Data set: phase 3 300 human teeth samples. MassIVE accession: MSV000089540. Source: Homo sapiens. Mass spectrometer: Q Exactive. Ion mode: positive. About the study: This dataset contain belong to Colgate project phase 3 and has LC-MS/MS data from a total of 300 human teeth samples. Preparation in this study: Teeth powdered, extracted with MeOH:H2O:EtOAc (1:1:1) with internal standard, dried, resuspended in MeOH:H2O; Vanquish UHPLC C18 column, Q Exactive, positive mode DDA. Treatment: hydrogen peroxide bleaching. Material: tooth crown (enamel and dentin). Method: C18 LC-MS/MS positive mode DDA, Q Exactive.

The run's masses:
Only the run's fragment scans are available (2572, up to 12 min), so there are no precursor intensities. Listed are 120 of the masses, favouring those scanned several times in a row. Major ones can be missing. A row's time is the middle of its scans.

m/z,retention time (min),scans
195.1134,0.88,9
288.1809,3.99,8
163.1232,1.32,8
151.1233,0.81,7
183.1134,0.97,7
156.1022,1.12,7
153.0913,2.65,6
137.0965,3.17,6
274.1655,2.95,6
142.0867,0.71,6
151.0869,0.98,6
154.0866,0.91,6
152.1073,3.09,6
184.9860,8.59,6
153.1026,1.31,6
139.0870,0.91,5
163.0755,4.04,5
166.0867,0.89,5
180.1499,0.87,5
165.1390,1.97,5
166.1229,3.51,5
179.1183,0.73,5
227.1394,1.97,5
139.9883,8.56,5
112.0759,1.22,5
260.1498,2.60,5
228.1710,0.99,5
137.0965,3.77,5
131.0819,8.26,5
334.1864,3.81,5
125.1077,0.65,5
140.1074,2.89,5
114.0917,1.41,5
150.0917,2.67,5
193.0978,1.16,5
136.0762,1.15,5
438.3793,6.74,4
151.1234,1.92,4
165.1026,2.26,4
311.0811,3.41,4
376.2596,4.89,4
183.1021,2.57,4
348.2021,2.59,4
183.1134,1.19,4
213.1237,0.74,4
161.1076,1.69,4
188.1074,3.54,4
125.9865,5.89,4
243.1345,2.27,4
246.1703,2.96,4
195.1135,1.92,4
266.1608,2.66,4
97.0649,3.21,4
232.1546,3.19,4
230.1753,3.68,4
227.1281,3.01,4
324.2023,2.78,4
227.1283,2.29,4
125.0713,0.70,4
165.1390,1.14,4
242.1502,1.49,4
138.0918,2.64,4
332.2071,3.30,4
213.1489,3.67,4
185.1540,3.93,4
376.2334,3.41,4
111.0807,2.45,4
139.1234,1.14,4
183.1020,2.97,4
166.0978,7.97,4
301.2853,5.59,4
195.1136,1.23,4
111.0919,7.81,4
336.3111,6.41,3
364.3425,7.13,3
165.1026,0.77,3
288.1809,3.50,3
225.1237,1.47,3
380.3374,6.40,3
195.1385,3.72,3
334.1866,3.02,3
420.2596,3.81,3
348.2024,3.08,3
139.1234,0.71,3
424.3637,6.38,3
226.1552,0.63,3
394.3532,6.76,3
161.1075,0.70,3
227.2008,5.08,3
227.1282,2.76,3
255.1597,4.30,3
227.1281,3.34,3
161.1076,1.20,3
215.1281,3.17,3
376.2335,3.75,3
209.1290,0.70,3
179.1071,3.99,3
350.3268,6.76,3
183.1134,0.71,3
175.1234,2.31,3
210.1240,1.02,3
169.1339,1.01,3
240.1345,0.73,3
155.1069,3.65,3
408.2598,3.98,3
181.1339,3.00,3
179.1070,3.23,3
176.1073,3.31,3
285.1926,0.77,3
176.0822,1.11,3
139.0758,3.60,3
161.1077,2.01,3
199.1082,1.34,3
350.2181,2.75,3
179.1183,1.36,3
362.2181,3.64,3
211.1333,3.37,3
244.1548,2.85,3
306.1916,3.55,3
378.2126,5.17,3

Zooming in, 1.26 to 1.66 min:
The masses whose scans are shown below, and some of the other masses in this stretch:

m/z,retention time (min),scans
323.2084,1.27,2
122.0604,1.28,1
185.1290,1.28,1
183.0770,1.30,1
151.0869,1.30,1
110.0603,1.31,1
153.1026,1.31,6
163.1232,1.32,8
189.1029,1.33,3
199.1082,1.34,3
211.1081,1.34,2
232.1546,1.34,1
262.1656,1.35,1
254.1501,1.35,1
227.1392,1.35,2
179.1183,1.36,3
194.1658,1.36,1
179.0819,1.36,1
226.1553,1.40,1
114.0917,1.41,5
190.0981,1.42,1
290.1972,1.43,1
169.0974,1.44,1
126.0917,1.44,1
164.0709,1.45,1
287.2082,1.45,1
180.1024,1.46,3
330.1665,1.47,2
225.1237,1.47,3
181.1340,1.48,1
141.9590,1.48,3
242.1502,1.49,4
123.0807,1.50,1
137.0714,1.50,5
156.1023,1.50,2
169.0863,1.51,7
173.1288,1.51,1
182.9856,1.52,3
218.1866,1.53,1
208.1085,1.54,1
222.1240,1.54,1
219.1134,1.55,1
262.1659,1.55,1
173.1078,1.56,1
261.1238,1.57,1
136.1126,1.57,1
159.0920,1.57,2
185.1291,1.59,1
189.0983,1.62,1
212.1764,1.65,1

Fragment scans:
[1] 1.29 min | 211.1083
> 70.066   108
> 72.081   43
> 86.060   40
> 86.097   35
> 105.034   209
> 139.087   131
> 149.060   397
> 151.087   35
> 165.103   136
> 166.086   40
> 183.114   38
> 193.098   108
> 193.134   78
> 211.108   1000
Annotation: Ion C10H15N2O3+, likely [M+H]+ of C10H14N2O3; structure open. Estimated probability 0.74.
Annotated peaks:
- 70.066 = C4H8N+
- 72.081 = C4H10N+
- 86.060 = C4H8NO+
- 86.097 = C5H12N+
- 105.034 = C7H5O+
- 139.087 = C7H11N2O+ (loss of C3H4O2)
- 149.060 = C9H9O2+ (loss of CH6N2O)
- 151.087 = C8H11N2O+ (loss of C2H4O2)
- 165.103 = C9H13N2O+ (loss of CH2O2)
- 166.086 = C9H12NO2+ (loss of CH3NO)
- 183.114 = C9H15N2O2+ (loss of CO)
- 193.098 = C10H13N2O2+ (loss of H2O)
- 211.108 = C10H15N2O3+ (precursor)
Structure candidates for C10H14N2O3 [M+H]+, most likely first:
- Cyclic-Pro-hyp, O=C1C2CC(O)CN2C(=O)C2CCCN12: 4%
- 3-methyl-2-(1H-pyrrole-2-carbonylamino)butanoic acid, CC(C)C(NC(=O)c1ccc[nH]1)C(=O)O: 4%
- Pelopurin A, O=C1C2CCCN2C(=O)C2(O)CCCN12: 3%
- other: 89%

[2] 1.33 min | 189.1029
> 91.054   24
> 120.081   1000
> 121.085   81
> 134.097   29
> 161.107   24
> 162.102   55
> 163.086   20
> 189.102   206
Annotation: Ion formula C11H13N2O+; adduct and structure open. A better scan would help confirm this. Estimated probability 0.94.
Annotated peaks:
- 120.081 = C8H10N+ (loss of C3H3NO)
- 189.102 = C11H13N2O+ (precursor)

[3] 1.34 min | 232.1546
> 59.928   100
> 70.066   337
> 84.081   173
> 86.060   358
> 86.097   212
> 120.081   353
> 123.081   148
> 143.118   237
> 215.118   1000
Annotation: Mass differences fit C6H10O4 to 86.097. Small ions: 86.097 C5H12N+, 86.060 C4H8NO+, 84.081 C5H10N+, 70.066 C4H8N+. Often a marker: 86.097 (leucine or isoleucine immonium), 84.081 (lysine or pipecolate immonium), 70.066 (proline immonium); isomers are possible. No formula scored well. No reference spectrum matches.

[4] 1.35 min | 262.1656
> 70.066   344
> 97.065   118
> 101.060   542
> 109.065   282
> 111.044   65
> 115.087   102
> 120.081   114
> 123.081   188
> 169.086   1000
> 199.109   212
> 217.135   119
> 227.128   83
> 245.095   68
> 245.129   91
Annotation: Tentative composition C12H24NO5+. Estimated probability 0.86.
Annotated peaks:
- 97.065 = C6H9O+
- 101.060 = C5H9O2+
- 109.065 = C7H9O+
- 111.044 = C6H7O2+
- 169.086 = C9H13O3+
- 227.128 = C12H19O4+ (loss of H2O + NH3)

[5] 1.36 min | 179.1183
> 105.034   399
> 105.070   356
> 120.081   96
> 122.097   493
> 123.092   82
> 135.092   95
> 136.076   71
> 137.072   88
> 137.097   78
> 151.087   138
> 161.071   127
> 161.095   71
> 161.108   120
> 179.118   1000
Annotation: Ion formula C10H15N2O+; adduct and structure open. Estimated probability 1.00.
Annotated peaks:
- 105.034 = C7H5O+ (loss of C3H10N2)
- 105.070 = C8H9+ (loss of C2H6N2O)
- 120.081 = C8H10N+ (loss of C2H5NO)
- 122.097 = C8H12N+ (loss of C2H3NO)
- 135.092 = C8H11N2+ (loss of C2H4O)
- 136.076 = C8H10NO+ (loss of C2H5N)
- 137.072 = C7H9N2O+ (loss of C3H6)
- 137.097 = C9H13O+ (loss of CH2N2)
- 151.087 = C8H11N2O+ (loss of C2H4)
- 161.108 = C10H13N2+ (loss of H2O)
- 179.118 = C10H15N2O+ (precursor)

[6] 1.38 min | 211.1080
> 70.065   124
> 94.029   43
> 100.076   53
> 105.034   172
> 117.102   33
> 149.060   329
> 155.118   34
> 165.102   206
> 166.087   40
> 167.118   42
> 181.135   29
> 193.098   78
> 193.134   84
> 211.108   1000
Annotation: Ion C10H15N2O3+, likely [M+H]+ of C10H14N2O3; structure open. Estimated probability 0.75.
Annotated peaks:
- 70.065 = C4H8N+
- 94.029 = C5H4NO+
- 100.076 = C5H10NO+
- 105.034 = C7H5O+
- 149.060 = C9H9O2+ (loss of CH6N2O)
- 155.118 = C8H15N2O+ (loss of C2O2)
- 165.102 = C9H13N2O+ (loss of CH2O2)
- 166.087 = C9H12NO2+ (loss of CH3NO)
- 167.118 = C9H15N2O+ (loss of CO2)
- 193.098 = C10H13N2O2+ (loss of H2O)
- 211.108 = C10H15N2O3+ (precursor)
Structure candidates for C10H14N2O3 [M+H]+, most likely first:
- Cyclic-Pro-hyp, O=C1C2CC(O)CN2C(=O)C2CCCN12: 4%
- 3-methyl-2-(1H-pyrrole-2-carbonylamino)butanoic acid, CC(C)C(NC(=O)c1ccc[nH]1)C(=O)O: 4%
- Pelopurin A, O=C1C2CCCN2C(=O)C2(O)CCCN12: 3%
- other: 89%

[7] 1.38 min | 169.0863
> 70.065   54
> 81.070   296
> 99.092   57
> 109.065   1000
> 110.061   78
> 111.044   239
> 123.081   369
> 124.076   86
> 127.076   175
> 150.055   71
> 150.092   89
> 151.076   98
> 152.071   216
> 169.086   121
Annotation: Ion C9H13O3+, likely [M+H]+ of C9H12O3; structure open. Estimated probability 0.93.
Annotated peaks:
- 81.070 = C6H9+ (loss of C3H4O3)
- 109.065 = C7H9O+ (loss of C2H4O2)
- 111.044 = C6H7O2+ (loss of C3H6O)
- 127.076 = C7H11O2+ (loss of C2H2O)
- 151.076 = C9H11O2+ (loss of H2O)
- 169.086 = C9H13O3+ (precursor)
Structure candidates for C9H12O3 [M+H]+, most likely first:
- 3-methyl-2-(3-oxobutyl)-2H-furan-5-one, CC(=O)CCC1OC(=O)C=C1C: 22%
- 3,5-dimethyl-5-(2-oxopropyl)furan-2-one, CC(=O)CC1(C)C=C(C)C(=O)O1: 10%
- CC(=O)CCC1=C(C)COC1=O (in silico): 5%
- other: 63%

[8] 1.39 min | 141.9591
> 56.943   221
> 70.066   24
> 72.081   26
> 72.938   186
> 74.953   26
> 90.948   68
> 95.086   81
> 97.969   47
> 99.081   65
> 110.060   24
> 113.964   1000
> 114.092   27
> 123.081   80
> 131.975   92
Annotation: Probably not a sample metabolite as such: iron adduct ion, FeC3H4NO2+. Estimated probability 0.97.

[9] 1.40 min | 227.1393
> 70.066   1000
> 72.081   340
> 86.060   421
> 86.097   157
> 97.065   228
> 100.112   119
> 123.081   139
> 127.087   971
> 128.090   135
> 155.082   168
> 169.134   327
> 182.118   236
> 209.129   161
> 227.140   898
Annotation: Ion C11H19N2O3+, likely [M+H]+ of C11H18N2O3; structure open. Estimated probability 0.91. Class: Carboxylic acids and derivatives.
Annotated peaks:
- 70.066 = C4H8N+
- 72.081 = C4H10N+
- 86.060 = C4H8NO+
- 86.097 = C5H12N+
- 97.065 = C6H9O+
- 100.112 = C6H14N+
- 127.087 = C6H11N2O+
- 155.082 = C7H11N2O2+ (loss of C4H8O)
- 169.134 = C9H17N2O+ (loss of C2H2O2)
- 182.118 = C10H16NO2+ (loss of CH3NO)
- 209.129 = C11H17N2O2+ (loss of H2O)
- 227.140 = C11H19N2O3+ (precursor)

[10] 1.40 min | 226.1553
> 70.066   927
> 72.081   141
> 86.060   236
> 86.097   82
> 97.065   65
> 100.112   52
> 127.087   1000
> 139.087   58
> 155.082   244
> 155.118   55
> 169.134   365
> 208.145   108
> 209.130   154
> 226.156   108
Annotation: Ion C11H20N3O2+, likely [M+H]+ of C11H19N3O2; structure open. Estimated probability 0.94. Class: Carboxylic acids and derivatives.
Annotated peaks:
- 70.066 = C4H8N+
- 72.081 = C4H10N+
- 86.060 = C4H8NO+
- 86.097 = C5H12N+
- 97.065 = C6H9O+
- 100.112 = C6H14N+
- 127.087 = C6H11N2O+ (loss of C5H9NO)
- 139.087 = C7H11N2O+ (loss of C4H9NO)
- 155.082 = C7H11N2O2+ (loss of C4H9N)
- 155.118 = C8H15N2O+ (loss of C3H5NO)
- 169.134 = C9H17N2O+ (loss of C2H3NO)
- 208.145 = C11H18N3O+ (loss of H2O)
- 209.130 = C11H17N2O2+ (loss of NH3)
- 226.156 = C11H20N3O2+ (precursor)
Structure candidates for C11H19N3O2 [M+H]+, most likely first:
- NCC(=O)N1CCCC1C(=O)N1CCCC1 (in silico): 19%
- other: 81%

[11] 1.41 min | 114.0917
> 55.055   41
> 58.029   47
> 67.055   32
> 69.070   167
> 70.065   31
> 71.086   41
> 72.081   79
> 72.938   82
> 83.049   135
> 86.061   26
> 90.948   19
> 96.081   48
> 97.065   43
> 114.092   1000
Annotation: Ion C6H12NO+, likely [M+H]+ of C6H11NO; structure open. Estimated probability 0.79.
Annotated peaks:
- 55.055 = C4H7+ (loss of C2H5NO)
- 58.029 = C2H4NO+ (loss of C4H8)
- 67.055 = C5H7+ (loss of CH5NO)
- 69.070 = C5H9+ (loss of CH3NO)
- 70.065 = C4H8N+ (loss of C2H4O)
- 71.086 = C5H11+ (loss of HNCO)
- 72.081 = C4H10N+ (loss of C2H2O)
- 83.049 = C5H7O+ (loss of CH5N)
- 86.061 = C4H8NO+ (loss of C2H4)
- 96.081 = C6H10N+ (loss of H2O)
- 97.065 = C6H9O+ (loss of NH3)
- 114.092 = C6H12NO+ (precursor)
Structure candidates for C6H11NO [M+H]+, most likely first:
- Caprolactam, OC1=NCCCCC1: 28%
- other: 72%

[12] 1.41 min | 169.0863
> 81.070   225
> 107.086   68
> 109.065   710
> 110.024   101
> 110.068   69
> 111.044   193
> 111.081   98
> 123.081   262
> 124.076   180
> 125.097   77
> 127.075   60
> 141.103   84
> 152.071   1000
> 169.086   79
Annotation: Ion C9H13O3+, likely [M+H]+ of C9H12O3; structure open. Estimated probability 0.74.
Annotated peaks:
- 81.070 = C6H9+ (loss of C3H4O3)
- 107.086 = C8H11+ (loss of CH2O3)
- 109.065 = C7H9O+ (loss of C2H4O2)
- 111.044 = C6H7O2+ (loss of C3H6O)
- 111.081 = C7H11O+ (loss of C2H2O2)
- 125.097 = C8H13O+ (loss of CO2)
- 127.075 = C7H11O2+ (loss of C2H2O)
- 169.086 = C9H13O3+ (precursor)

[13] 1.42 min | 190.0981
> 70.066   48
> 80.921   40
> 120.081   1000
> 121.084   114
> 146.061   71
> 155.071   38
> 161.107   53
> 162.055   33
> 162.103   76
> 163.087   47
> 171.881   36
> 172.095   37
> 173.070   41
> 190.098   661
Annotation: Ion formula C10H12N3O+; adduct and structure open. Estimated probability 0.90.
Annotated peaks:
- 70.066 = C4H8N+
- 120.081 = C8H10N+ (loss of C2H2N2O)
- 146.061 = C9H8NO+ (loss of CH4N2)
- 162.103 = C9H12N3+ (loss of CO)
- 163.087 = C9H11N2O+ (loss of HCN)
- 173.070 = C10H9N2O+ (loss of NH3)
- 190.098 = C10H12N3O+ (precursor)

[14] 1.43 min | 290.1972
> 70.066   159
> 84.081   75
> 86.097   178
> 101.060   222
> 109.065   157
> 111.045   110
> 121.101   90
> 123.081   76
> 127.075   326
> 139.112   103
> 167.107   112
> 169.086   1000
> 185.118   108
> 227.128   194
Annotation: Tentative composition C14H28NO5+. Estimated probability 0.55.
Annotated peaks:
- 101.060 = C5H9O2+
- 109.065 = C7H9O+
- 111.045 = C6H7O2+
- 121.101 = C9H13+
- 127.075 = C7H11O2+
- 139.112 = C9H15O+
- 185.118 = C10H17O3+
- 227.128 = C12H19O4+

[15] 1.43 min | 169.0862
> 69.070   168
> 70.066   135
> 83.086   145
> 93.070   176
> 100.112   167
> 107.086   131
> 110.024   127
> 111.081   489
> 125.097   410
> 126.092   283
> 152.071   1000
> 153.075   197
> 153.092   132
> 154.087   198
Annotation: Mass differences fit CO2 to 125.097, C3H2O3 to 83.086. Small ions: 153.092 C9H13O2+, 125.097 C8H13O+, 111.081 C7H11O+, 110.024 C5H4NO2+, 107.086 C8H11+, 93.070 C7H9+, 83.086 C6H11+, 69.070 C5H9+. No formula scored well. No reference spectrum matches.

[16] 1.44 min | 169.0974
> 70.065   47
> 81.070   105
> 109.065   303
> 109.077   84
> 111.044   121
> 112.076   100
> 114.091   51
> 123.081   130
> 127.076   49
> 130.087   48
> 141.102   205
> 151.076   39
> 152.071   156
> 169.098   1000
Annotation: Ion formula C8H13N2O2+; adduct and structure open. Estimated probability 1.00.
Annotated peaks:
- 70.065 = C4H8N+ (loss of C4H5NO2)
- 81.070 = C6H9+ (loss of C2H4N2O2)
- 109.065 = C7H9O+ (loss of CH4N2O)
- 109.077 = C6H9N2+ (loss of C2H4O2)
- 111.044 = C6H7O2+ (loss of C2H6N2)
- 112.076 = C6H10NO+ (loss of C2H3NO)
- 114.091 = C6H12NO+ (loss of C2HNO)
- 127.076 = C7H11O2+ (loss of CH2N2)
- 130.087 = C6H12NO2+ (loss of C2HN)
- 141.102 = C7H13N2O+ (loss of CO)
- 152.071 = C8H10NO2+ (loss of NH3)
- 169.098 = C8H13N2O2+ (precursor)

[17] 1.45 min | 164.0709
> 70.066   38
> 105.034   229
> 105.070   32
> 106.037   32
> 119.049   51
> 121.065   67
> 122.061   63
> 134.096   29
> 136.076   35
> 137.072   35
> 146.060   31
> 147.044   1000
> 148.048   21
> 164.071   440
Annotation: Ion formula C9H10NO2+; adduct and structure open. Estimated probability 1.00.
Annotated peaks:
- 105.034 = C7H5O+ (loss of C2H5NO)
- 119.049 = C8H7O+ (loss of CH3NO)
- 121.065 = C8H9O+ (loss of HNCO)
- 122.061 = C7H8NO+ (loss of C2H2O)
- 147.044 = C9H7O2+ (loss of NH3)
- 164.071 = C9H10NO2+ (precursor)

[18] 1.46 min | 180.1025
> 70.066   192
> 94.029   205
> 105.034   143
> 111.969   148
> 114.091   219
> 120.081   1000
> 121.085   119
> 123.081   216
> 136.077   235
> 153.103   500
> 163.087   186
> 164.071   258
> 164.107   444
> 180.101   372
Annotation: Tentative composition C10H14NO2+. Estimated probability 0.85.
Annotated peaks:
- 70.066 = C4H8N+
- 94.029 = C5H4NO+ (loss of C5H10O)
- 105.034 = C7H5O+ (loss of C3H9NO)
- 114.091 = C6H12NO+ (loss of C4H2O)
- 120.081 = C8H10N+ (loss of C2H4O2)
- 136.077 = C8H10NO+ (loss of C2H4O)
- 164.071 = C9H10NO2+ (loss of CH4)
- 180.101 = C10H14NO2+ (precursor)

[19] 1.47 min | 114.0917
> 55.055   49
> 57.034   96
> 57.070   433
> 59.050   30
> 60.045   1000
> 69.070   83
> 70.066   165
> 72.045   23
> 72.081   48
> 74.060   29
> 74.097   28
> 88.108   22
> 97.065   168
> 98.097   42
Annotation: Ion C6H12NO+, likely [M+H]+ of C6H11NO; structure open. Estimated probability 0.79.
Annotated peaks:
- 55.055 = C4H7+ (loss of C2H5NO)
- 57.034 = C3H5O+ (loss of C3H7N)
- 57.070 = C4H9+ (loss of C2H3NO)
- 60.045 = C2H6NO+ (loss of C4H6)
- 69.070 = C5H9+ (loss of CH3NO)
- 70.066 = C4H8N+ (loss of C2H4O)
- 72.081 = C4H10N+ (loss of C2H2O)
- 97.065 = C6H9O+ (loss of NH3)

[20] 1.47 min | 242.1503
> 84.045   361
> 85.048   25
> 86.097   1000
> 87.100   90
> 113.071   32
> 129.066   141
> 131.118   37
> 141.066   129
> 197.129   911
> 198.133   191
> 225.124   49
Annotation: Tentatively CC(C)CC1NC(=O)C(CCC(N)=O)NC1=O or a related isomer (C11H19N3O3, [M+H]+). Estimated probability 0.51. Class: Carboxylic acids and derivatives.
Annotated peaks:
- 84.045 = C4H6NO+
- 86.097 = C5H12N+
- 129.066 = C5H9N2O2+
- 141.066 = C6H9N2O2+
- 197.129 = C10H17N2O2+ (loss of CH3NO)
- 225.124 = C11H17N2O3+ (loss of NH3)

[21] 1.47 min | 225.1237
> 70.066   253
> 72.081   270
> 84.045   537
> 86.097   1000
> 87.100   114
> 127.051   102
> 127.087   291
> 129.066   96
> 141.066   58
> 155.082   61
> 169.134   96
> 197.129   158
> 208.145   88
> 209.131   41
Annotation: Ion C11H17N2O3+, likely [M+H]+ of C11H16N2O3; structure open. Estimated probability 0.77. Class: Carboxylic acids and derivatives.
Annotated peaks:
- 70.066 = C4H8N+
- 72.081 = C4H10N+
- 84.045 = C4H6NO+
- 86.097 = C5H12N+
- 127.051 = C5H7N2O2+ (loss of C6H10O)
- 127.087 = C6H11N2O+ (loss of C5H6O2)
- 129.066 = C5H9N2O2+ (loss of C6H8O)
- 141.066 = C6H9N2O2+ (loss of C5H8O)
- 155.082 = C7H11N2O2+ (loss of C4H6O)
- 169.134 = C9H17N2O+ (loss of C2O2)
- 197.129 = C10H17N2O2+ (loss of CO)

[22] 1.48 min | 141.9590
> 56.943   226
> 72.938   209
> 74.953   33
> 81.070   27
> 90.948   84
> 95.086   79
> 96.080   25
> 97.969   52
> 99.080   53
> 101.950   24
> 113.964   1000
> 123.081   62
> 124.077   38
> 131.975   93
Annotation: Probably not a sample metabolite as such: iron adduct ion, FeC3H4NO2+. Estimated probability 0.97.

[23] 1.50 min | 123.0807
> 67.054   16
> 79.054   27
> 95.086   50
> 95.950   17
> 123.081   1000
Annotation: Ion C8H11O+, likely [M+H]+ of C8H10O; structure open. Estimated probability 0.75.
Annotated peaks:
- 67.054 = C5H7+ (loss of C3H4O)
- 79.054 = C6H7+ (loss of C2H4O)
- 95.086 = C7H11+ (loss of CO)
Structure candidates for C8H10O [M+H]+, most likely first:
- 3-(cyclopenten-1-yl)prop-2-enal, O=CC=CC1=CCCC1: 5%
- 1,3-dimethylcyclopenta-2,4-diene-1-carbaldehyde, CC1=CC(C)(C=O)C=C1: 5%
- 4,4-dimethylcyclohex-2-yn-1-one, CC1(C)C#CC(=O)CC1: 5%
- other: 85%

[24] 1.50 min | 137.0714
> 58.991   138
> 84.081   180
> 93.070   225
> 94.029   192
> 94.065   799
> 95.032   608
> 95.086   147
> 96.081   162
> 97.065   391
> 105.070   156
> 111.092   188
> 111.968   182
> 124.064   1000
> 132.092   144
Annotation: Tentative composition C7H9N2O+. Estimated probability 0.61.
Annotated peaks:
- 94.029 = C5H4NO+ (loss of C2H5N)
- 94.065 = C6H8N+ (loss of HNCO)
- 97.065 = C6H9O+ (loss of CN2)
- 124.064 = C6H8N2O+•

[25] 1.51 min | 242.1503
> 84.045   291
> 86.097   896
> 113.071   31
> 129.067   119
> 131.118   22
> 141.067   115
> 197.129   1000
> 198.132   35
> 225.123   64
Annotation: Appears at about the same time as scan 21, and together they fit one molecule, C11H16N2O3, as [M+H]+ there and [M+NH4]+ here. Without that clue: Tentatively CC(C)CC1NC(=O)C(CCC(N)=O)NC1=O or a related isomer (C11H19N3O3, [M+H]+). Estimated probability 0.51.
Annotated peaks:
- 84.045 = C4H6NO+
- 86.097 = C5H12N+
- 129.067 = C5H9N2O2+
- 141.067 = C6H9N2O2+
- 197.129 = C10H17N2O2+ (loss of CH3NO)
- 225.123 = C11H17N2O3+ (loss of NH3)

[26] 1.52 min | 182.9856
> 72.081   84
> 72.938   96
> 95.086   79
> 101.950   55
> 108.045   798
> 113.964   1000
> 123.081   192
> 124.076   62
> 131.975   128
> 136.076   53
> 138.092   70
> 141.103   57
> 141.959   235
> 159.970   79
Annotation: Probably not a sample metabolite as such: iron adduct ion, FeC5H7N2O2+. Estimated probability 0.87.

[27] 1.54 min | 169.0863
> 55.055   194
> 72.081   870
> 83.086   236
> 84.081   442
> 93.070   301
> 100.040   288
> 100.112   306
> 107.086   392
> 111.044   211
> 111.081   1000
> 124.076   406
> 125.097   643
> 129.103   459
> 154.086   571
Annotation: Mass differences fit CO2 to 125.097, C3H2O3 to 83.086. Small ions: 125.097 C8H13O+, 124.076 C7H10NO+, 111.081 C7H11O+, 111.044 C6H7O2+, 107.086 C8H11+, 100.040 C4H6NO2+, 93.070 C7H9+, 83.086 C6H11+, 55.055 C4H7+. No formula scored well. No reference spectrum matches.

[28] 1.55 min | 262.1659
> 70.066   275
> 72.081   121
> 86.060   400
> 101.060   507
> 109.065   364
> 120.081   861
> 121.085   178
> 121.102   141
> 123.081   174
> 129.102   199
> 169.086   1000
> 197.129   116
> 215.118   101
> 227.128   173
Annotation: Tentative composition C12H24NO5+. Estimated probability 0.68.
Annotated peaks:
- 101.060 = C5H9O2+
- 109.065 = C7H9O+
- 121.102 = C9H13+
- 169.086 = C9H13O3+
- 227.128 = C12H19O4+ (loss of H2O + NH3)

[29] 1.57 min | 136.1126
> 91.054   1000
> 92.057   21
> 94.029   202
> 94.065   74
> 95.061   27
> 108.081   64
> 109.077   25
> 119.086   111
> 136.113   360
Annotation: Ion formula C9H14N+; adduct and structure open. Estimated probability 1.00. Class: Benzene and substituted derivatives.
Annotated peaks:
- 91.054 = C7H7+ (loss of C2H7N)
- 94.065 = C6H8N+ (loss of C3H6)
- 108.081 = C7H10N+ (loss of C2H4)
- 119.086 = C9H11+ (loss of NH3)
- 136.113 = C9H14N+ (precursor)

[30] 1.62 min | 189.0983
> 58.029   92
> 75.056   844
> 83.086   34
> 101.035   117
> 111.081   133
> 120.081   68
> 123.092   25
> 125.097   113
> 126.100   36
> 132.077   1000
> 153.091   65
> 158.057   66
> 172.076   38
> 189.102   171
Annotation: Ion C6H13N4O3+, likely [M+H]+ of C6H12N4O3; structure open. Estimated probability 0.99.
Annotated peaks:
- 58.029 = C2H4NO+
- 75.056 = C2H7N2O+
- 101.035 = C3H5N2O2+ (loss of C3H8N2O)
- 132.077 = C4H10N3O2+ (loss of C2H3NO)
- 158.057 = C5H8N3O3+ (loss of CH5N)
Structure candidates for C6H12N4O3 [M+H]+, most likely first:
- CNC(=O)N=C(NC(=O)NC)OC (in silico): 8%
- 1,3-dimethyl-1-(methylcarbamoylcarbamoyl)urea, CNC(=O)NC(=O)N(C)C(=O)NC: 3%
- CNC(=O)N(C(=O)NC)C(=O)NC (in silico): 3%
- other: 86%

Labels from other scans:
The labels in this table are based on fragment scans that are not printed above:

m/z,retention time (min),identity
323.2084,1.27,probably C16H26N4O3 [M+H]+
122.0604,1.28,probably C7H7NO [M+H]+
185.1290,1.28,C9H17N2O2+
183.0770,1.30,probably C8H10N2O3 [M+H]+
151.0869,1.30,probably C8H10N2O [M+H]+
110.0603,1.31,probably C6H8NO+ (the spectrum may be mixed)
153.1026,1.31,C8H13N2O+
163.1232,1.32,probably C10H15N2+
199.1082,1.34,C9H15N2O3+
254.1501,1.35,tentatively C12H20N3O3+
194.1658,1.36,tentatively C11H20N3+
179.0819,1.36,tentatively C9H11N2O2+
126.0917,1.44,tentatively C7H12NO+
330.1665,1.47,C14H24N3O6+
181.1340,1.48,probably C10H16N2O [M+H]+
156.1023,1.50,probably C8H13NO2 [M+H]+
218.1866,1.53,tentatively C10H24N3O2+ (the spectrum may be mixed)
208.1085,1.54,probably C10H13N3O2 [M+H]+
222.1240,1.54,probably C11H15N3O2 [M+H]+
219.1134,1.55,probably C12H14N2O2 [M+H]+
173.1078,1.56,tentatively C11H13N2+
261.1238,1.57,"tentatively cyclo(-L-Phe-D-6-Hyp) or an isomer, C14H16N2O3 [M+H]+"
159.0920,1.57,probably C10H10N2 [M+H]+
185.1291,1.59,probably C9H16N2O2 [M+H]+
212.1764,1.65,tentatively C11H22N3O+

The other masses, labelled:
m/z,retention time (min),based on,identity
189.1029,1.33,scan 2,probably C11H13N2O+
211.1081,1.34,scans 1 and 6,probably C10H14N2O3 [M+H]+
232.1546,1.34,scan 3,unlabelled
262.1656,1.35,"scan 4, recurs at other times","tentatively C12H24NO5+ (perhaps background, or a peak's tail)"
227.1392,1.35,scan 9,probably C11H18N2O3 [M+H]+
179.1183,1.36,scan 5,C10H15N2O+
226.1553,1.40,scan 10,probably C11H19N3O2 [M+H]+
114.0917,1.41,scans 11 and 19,probably C6H11NO [M+H]+
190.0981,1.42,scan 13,C10H12N3O+
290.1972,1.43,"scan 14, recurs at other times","tentatively C14H28NO5+ (perhaps background, or a peak's tail)"
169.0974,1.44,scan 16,C8H13N2O2+
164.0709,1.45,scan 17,C9H10NO2+
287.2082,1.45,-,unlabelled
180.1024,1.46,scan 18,tentatively C10H14NO2+
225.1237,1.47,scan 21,probably C11H16N2O3 [M+H]+
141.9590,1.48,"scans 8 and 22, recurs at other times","probably an iron adduct ion (perhaps background, or a peak's tail)"
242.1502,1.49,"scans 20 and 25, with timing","tentatively CC(C)CC1NC(=O)C(CCC(N)=O)NC1=O or an isomer, C11H19N3O3 [M+H]+, though it may just be [M+NH4]+ of the molecule that gives 225.1237 (C11H16N2O3)"
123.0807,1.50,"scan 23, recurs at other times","probably C8H10O [M+H]+ (perhaps background, or a peak's tail)"
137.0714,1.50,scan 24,tentatively C7H9N2O+
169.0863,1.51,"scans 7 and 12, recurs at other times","probably C9H12O3 [M+H]+ (perhaps background, or a peak's tail)"
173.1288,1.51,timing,probably [M+NH4]+ of the molecule that gives 156.1023 (C8H13NO2)
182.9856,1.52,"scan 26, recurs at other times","probably an iron adduct ion (perhaps background, or a peak's tail)"
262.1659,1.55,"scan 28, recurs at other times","tentatively C12H24NO5+ (perhaps background, or a peak's tail)"
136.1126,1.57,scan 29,C9H14N+
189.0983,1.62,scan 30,probably C6H12N4O3 [M+H]+

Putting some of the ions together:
- At 1.50 min, 2 masses probably come from one molecule, C8H13NO2: 156.1023 [M+H]+ and 173.1288 [M+NH4]+.